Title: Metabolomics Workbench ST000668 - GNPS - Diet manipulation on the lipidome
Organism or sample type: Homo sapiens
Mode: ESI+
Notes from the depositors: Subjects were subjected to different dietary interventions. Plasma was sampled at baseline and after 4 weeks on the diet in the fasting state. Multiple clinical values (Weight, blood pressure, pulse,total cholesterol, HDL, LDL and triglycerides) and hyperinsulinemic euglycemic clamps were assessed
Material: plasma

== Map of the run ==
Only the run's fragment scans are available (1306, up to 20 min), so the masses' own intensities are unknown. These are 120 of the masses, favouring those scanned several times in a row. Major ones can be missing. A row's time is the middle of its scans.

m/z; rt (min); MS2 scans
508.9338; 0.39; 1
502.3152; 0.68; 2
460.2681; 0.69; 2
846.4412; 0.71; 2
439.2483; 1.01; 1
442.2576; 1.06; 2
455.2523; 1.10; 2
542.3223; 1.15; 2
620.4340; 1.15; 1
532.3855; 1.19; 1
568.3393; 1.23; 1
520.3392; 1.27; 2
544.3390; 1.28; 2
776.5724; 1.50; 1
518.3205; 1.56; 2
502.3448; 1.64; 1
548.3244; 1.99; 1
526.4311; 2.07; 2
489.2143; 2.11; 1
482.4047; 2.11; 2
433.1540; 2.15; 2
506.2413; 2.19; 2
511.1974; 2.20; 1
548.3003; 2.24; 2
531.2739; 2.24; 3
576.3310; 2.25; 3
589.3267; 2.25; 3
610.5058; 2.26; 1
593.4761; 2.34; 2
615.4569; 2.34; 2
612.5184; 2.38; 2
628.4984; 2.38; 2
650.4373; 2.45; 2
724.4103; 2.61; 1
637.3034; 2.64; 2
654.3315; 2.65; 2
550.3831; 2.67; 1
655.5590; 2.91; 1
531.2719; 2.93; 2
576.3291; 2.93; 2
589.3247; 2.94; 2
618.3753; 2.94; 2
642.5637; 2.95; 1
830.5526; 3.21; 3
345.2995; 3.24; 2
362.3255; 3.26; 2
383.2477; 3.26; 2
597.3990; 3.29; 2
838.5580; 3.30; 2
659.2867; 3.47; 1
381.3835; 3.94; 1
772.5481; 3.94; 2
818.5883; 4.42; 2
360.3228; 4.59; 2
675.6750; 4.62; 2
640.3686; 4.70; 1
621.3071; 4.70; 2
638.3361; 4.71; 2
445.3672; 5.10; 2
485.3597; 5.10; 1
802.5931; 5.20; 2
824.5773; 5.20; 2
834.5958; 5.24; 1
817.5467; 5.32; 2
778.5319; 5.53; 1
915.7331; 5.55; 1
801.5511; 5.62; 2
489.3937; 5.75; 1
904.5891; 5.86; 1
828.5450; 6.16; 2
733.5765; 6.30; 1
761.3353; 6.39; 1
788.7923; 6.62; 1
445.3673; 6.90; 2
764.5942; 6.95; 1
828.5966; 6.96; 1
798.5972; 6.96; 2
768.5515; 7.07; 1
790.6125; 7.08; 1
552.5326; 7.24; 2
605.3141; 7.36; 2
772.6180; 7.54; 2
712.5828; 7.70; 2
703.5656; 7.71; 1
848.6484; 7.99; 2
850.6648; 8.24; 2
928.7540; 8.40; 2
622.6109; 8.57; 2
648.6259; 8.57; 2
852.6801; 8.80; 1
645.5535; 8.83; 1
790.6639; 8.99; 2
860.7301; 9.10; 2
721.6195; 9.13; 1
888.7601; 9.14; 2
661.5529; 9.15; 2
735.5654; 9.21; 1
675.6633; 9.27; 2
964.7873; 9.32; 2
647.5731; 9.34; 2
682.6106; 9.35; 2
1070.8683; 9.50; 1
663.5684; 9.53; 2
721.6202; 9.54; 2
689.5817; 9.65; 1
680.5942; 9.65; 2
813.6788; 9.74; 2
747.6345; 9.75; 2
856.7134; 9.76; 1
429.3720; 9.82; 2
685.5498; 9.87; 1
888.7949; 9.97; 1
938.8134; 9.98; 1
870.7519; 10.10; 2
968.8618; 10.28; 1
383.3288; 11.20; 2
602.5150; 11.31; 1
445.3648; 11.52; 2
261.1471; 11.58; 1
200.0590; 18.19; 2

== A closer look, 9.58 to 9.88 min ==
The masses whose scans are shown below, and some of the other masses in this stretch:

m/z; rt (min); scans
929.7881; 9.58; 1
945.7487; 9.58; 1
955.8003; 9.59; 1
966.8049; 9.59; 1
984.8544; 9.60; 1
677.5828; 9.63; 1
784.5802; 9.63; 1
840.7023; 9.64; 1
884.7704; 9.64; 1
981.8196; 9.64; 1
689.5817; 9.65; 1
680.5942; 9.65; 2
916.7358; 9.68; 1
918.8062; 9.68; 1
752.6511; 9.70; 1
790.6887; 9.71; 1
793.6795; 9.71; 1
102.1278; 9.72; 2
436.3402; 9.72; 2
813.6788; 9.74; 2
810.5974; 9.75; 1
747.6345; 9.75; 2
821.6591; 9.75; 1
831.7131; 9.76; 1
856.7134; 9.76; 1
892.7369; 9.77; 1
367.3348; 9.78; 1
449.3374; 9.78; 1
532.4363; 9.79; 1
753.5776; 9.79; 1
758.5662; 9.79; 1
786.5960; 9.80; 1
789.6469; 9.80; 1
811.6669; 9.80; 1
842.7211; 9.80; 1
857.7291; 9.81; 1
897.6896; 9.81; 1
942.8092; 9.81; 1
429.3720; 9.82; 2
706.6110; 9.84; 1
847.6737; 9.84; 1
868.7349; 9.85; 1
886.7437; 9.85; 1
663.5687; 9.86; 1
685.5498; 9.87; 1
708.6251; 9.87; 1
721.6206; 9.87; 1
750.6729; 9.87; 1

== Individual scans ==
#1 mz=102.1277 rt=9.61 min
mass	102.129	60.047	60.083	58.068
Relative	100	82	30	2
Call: Best ion formula, uncertain: C6H16N+.

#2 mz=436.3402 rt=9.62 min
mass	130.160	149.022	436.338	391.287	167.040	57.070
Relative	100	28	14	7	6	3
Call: Best ion formula, uncertain: C26H46NO4+. A better scan would help confirm this.

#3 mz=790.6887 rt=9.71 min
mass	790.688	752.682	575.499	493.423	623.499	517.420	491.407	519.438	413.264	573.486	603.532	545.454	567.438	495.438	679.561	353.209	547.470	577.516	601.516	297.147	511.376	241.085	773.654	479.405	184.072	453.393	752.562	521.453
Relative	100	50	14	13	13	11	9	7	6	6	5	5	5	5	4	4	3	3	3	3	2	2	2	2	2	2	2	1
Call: [M+NH4]+ of TG 46:3, C49H88O6 (rule-based lipid annotation).
Peak formulas, by exact mass: 241.085: C15H13O3+; 297.147: C19H21O3+; 353.209: C23H29O3+; 491.407: C31H55O4+; 493.423: C31H57O4+; 495.438: C31H59O4+; 519.438: C33H59O4+; 545.454: C35H61O4+; 547.470: C35H63O4+; 573.486: C37H65O4+; 575.499: C37H67O4+; 577.516: C37H69O4+; 601.516: C39H69O4+ (C10H23NO2 lost); 603.532: C39H71O4+ (C10H21NO2 lost); 790.688: precursor

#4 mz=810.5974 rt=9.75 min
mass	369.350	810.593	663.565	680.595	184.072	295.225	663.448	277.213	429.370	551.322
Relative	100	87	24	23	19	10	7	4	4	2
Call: C46H85NO8P+; most likely C46H84NO8P as [M+H]+. No structure assigned.
Peak formulas, by exact mass: 184.072: C5H15NO4P+; 295.225: C18H31O3+; 369.350: C27H45+; 429.370: C29H49O2+; 810.593: precursor

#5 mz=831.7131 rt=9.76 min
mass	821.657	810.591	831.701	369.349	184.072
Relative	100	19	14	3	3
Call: Best ion formula, uncertain: C51H95N2O6+. Another ion of the same compound would help confirm this. Some main peaks are unassigned, so the spectrum may be mixed.

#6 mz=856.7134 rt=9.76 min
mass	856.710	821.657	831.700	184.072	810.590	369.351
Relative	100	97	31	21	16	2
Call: Best ion formula, uncertain: C54H96NO6+. What was isolated is the M+2 isotope of that ion.

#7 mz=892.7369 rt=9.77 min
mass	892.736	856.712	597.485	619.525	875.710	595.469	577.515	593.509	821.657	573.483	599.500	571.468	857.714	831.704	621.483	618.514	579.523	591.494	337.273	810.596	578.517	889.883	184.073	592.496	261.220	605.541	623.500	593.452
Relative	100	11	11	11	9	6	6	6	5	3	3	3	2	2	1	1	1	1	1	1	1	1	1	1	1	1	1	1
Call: Composition C57H98NO6+; not identified further. Likely class: Glycerolipids.
Peak formulas, by exact mass: 261.220: C18H29O+; 337.273: C21H37O3+; 571.468: C37H63O4+; 573.483: C37H65O4+; 577.515: C37H69O4+; 591.494: C37H67O5+; 592.496: C36H66NO5+; 593.452: C39H61O4+; 593.509: C37H69O5+; 595.469: C39H63O4+; 597.485: C39H65O4+; 599.500: C39H67O4+; 619.525: C39H71O5+; 621.483: C41H65O4+; 623.500: C41H67O4+; 831.704: C55H93NO4+•; 856.712: C57H94NO4+ (2 H2O lost); 875.710: C57H95O6+ (NH3 lost); 892.736: precursor

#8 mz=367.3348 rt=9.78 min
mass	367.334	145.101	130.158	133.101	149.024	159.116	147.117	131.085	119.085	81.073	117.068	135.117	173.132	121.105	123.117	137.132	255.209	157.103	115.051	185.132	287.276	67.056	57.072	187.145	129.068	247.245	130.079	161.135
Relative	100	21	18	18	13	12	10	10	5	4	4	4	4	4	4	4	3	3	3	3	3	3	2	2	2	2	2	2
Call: Composition C27H43+; not identified further. Likely class: Steroids and steroid derivatives.
Peak formulas, by exact mass: 119.085: C9H11+; 123.117: C9H15+; 131.085: C10H11+; 133.101: C10H13+; 135.117: C10H15+; 137.132: C10H17+; 145.101: C11H13+; 147.117: C11H15+; 159.116: C12H15+; 173.132: C13H17+ (C14H26 lost); 185.132: C14H17+ (C13H26 lost); 255.209: C19H27+ (C8H16 lost); 367.334: precursor
Chance of each structure for C27H42 [M+H]+: CC(C)=CCCC(C)C1CCC2C3CC=C4C=CCCC4(C)C3CCC12C, p=0.10; CC(C)CCCC(C)C1CCC2C3C=CC4=CC=CCC4(C)C3CCC12C, p=0.06; none of these, p=0.84

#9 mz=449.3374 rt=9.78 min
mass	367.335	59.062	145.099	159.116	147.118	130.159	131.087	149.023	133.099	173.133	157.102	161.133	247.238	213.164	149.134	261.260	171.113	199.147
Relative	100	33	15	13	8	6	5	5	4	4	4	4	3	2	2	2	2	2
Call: Low-mass fragments fit 159.116 C12H15+, 130.159 C8H20N+. Formula: undetermined. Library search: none.

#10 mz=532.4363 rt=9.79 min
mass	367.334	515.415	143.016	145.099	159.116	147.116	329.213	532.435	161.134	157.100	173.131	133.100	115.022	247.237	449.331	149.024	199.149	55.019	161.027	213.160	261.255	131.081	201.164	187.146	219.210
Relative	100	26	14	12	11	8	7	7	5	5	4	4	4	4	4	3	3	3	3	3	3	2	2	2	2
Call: Best ion formula, uncertain: C33H58NO4+.
Peak formulas, by exact mass: 147.116: C11H15+; 157.100: C12H13+; 159.116: C12H15+; 367.334: C27H43+ (C6H15NO4 lost); 532.435: precursor

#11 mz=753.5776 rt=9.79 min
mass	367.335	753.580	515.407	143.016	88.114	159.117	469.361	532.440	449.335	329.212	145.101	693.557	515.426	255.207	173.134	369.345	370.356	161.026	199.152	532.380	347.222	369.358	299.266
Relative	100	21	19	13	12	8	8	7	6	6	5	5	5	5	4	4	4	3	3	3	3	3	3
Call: Low-mass fragments fit 159.117 C12H15+, 145.101 C11H13+. Formula: undetermined. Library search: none.

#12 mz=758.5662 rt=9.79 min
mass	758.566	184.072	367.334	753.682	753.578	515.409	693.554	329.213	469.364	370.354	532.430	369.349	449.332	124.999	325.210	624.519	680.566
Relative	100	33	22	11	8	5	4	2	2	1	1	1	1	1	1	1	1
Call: Lipid: PC 34:2 (C42H80NO8P, [M+H]+).
Peak formulas, by exact mass: 184.072: C5H15NO4P+; 367.334: C27H43+; 369.349: C27H45+; 469.364: C24H54O6P+; 758.566: precursor

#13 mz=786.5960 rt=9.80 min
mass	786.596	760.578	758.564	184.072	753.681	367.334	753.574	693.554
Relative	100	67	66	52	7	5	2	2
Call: Lipid: PC 36:2 (C44H84NO8P, [M+H]+). Only the total of carbons and double bonds is known.
Peak formulas, by exact mass: 184.072: C5H15NO4P+; 367.334: C27H43+; 758.564: C42H81NO8P+ (C2H4 lost); 786.596: precursor

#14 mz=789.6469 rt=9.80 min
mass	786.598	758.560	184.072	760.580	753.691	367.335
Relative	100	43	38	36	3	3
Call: Best ion formula, uncertain: C44H90N2O7P+. Some main peaks are unassigned, so the spectrum may be mixed.

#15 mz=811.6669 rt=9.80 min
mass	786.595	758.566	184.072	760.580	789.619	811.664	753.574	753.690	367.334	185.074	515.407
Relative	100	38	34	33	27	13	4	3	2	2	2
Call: Best ion formula, uncertain: C47H92N2O6P+. Some main peaks are unassigned, so the spectrum may be mixed.

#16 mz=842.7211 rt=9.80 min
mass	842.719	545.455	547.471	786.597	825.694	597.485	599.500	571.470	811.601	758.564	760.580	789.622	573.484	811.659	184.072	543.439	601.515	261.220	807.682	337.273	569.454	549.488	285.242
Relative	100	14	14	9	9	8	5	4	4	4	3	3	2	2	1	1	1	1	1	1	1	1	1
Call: [M+NH4]+ of TG 50:5, C53H92O6 (rule-based lipid annotation).
Peak formulas, by exact mass: 261.220: C18H29O+; 337.273: C21H37O3+; 543.439: C35H59O4+; 545.455: C35H61O4+; 547.471: C35H63O4+; 549.488: C35H65O4+; 569.454: C37H61O4+; 571.470: C37H63O4+; 573.484: C37H65O4+; 597.485: C39H65O4+; 599.500: C39H67O4+; 601.515: C39H69O4+; 807.682: C53H91O5+ (H2O + NH3 lost); 825.694: C53H93O6+ (NH3 lost); 842.719: precursor

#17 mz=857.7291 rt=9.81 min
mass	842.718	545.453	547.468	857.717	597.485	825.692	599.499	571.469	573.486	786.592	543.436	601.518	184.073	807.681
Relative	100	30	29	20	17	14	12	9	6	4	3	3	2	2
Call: Best ion formula, uncertain: C53H97N2O6+. Another ion of the same compound would help confirm this.

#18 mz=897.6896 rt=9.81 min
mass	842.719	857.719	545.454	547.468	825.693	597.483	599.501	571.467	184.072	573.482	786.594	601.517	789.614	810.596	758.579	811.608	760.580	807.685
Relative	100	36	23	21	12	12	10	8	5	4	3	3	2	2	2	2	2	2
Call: Best ion formula, uncertain: C57H94NaO6+. A better scan would help confirm this.

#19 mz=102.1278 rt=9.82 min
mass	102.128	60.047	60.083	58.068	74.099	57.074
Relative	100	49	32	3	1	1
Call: Best ion formula, uncertain: C6H16N+.

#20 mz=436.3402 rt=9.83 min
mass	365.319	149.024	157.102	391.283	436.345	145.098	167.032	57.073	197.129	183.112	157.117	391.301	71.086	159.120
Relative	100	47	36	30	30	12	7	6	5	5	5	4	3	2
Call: C26H46NO4+; most likely C26H42O4 as [M+NH4]+. No structure assigned. Likely class: Benzene and substituted derivatives. A better scan would help confirm this.
Peak formulas, by exact mass: 149.024: C8H5O3+; 157.102: C12H13+; 391.283: C24H39O4+ (C2H7N lost); 436.345: precursor

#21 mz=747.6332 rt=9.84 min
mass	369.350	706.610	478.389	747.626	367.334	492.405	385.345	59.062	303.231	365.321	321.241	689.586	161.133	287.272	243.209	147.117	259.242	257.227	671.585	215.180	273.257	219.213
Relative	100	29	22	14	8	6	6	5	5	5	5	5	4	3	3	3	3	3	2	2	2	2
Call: Best ion formula, uncertain: C49H83N2O3+. Another ion of the same compound would help confirm this.
Peak formulas, by exact mass: 303.231: C20H31O2+; 321.241: C20H33O3+; 365.321: C27H41+; 367.334: C27H43+; 369.350: C27H45+; 385.345: C27H45O+; 478.389: C32H50N2O+•; 689.586: C47H77O3+ (C2H6N2 lost); 706.610: C47H80NO3+ (C2H3N lost)

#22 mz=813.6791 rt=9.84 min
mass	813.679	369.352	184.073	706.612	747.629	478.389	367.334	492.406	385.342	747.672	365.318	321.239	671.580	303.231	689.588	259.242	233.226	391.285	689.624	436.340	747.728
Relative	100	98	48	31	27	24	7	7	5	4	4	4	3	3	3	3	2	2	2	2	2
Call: C47H94N2O6P+; most likely C47H93N2O6P as [M+H]+. No structure assigned. Likely class: Sphingolipids.
Peak formulas, by exact mass: 184.073: C5H15NO4P+; 367.334: C27H43+; 369.352: C27H45+; 385.342: C22H45N2O3+; 747.629: C46H86NO4P+•; 747.672: C43H92N2O5P+ (C4H2O lost); 813.679: precursor

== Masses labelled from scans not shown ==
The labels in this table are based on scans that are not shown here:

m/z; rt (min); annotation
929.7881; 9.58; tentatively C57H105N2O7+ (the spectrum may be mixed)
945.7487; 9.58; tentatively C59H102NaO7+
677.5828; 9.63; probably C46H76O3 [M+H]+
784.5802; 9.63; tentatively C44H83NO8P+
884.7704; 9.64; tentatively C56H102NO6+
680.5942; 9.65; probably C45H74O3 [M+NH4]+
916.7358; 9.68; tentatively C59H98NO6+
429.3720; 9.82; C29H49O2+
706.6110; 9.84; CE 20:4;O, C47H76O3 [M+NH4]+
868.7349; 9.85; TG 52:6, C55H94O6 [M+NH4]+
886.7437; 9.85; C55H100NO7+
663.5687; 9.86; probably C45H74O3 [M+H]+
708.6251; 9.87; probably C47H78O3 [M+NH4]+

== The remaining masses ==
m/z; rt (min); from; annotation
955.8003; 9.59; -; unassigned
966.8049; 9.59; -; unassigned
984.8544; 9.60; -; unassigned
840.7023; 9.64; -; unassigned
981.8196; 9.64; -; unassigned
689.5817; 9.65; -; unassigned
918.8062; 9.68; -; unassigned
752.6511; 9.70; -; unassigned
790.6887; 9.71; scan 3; TG 46:3, C49H88O6 [M+NH4]+
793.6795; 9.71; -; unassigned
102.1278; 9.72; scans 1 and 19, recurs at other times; tentatively C6H16N+ (perhaps background, or a peak's tail)
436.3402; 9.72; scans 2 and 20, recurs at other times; probably C26H42O4 [M+NH4]+ (perhaps background, or a peak's tail)
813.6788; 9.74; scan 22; probably C47H93N2O6P [M+H]+
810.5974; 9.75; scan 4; probably C46H84NO8P [M+H]+
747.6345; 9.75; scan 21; tentatively C49H83N2O3+
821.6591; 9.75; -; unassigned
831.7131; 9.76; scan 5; tentatively C51H95N2O6+ (the spectrum may be mixed)
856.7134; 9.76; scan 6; perhaps an isotope peak of C54H96NO6+
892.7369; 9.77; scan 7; C57H98NO6+
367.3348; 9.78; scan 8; C27H43+
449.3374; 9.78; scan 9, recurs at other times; unassigned (perhaps background, or a peak's tail)
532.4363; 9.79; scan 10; tentatively C33H58NO4+
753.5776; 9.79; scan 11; unassigned
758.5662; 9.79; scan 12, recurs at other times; PC 34:2, C42H80NO8P [M+H]+ (perhaps background, or a peak's tail)
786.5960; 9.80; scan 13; PC 36:2, C44H84NO8P [M+H]+
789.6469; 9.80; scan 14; tentatively C44H90N2O7P+ (the spectrum may be mixed)
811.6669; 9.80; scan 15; tentatively C47H92N2O6P+ (the spectrum may be mixed)
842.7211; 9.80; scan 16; TG 50:5, C53H92O6 [M+NH4]+
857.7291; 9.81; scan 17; tentatively C53H97N2O6+
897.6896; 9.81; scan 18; tentatively C57H94NaO6+
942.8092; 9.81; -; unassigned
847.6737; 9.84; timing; probably [M+Na]+ of the molecule that gives 842.7211 (TG 50:5)
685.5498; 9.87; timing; probably [M+Na]+ of the molecule that gives 663.5687 (C45H74O3)
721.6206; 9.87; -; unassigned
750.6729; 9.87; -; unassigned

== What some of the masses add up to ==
- At 9.80 min, 2 masses probably come from one molecule, TG 50:5 (C53H92O6): 842.7211 [M+NH4]+ and 847.6737 [M+Na]+.
- At 9.86 min, 2 masses probably come from one molecule, C45H74O3: 663.5687 [M+H]+ and 685.5498 [M+Na]+.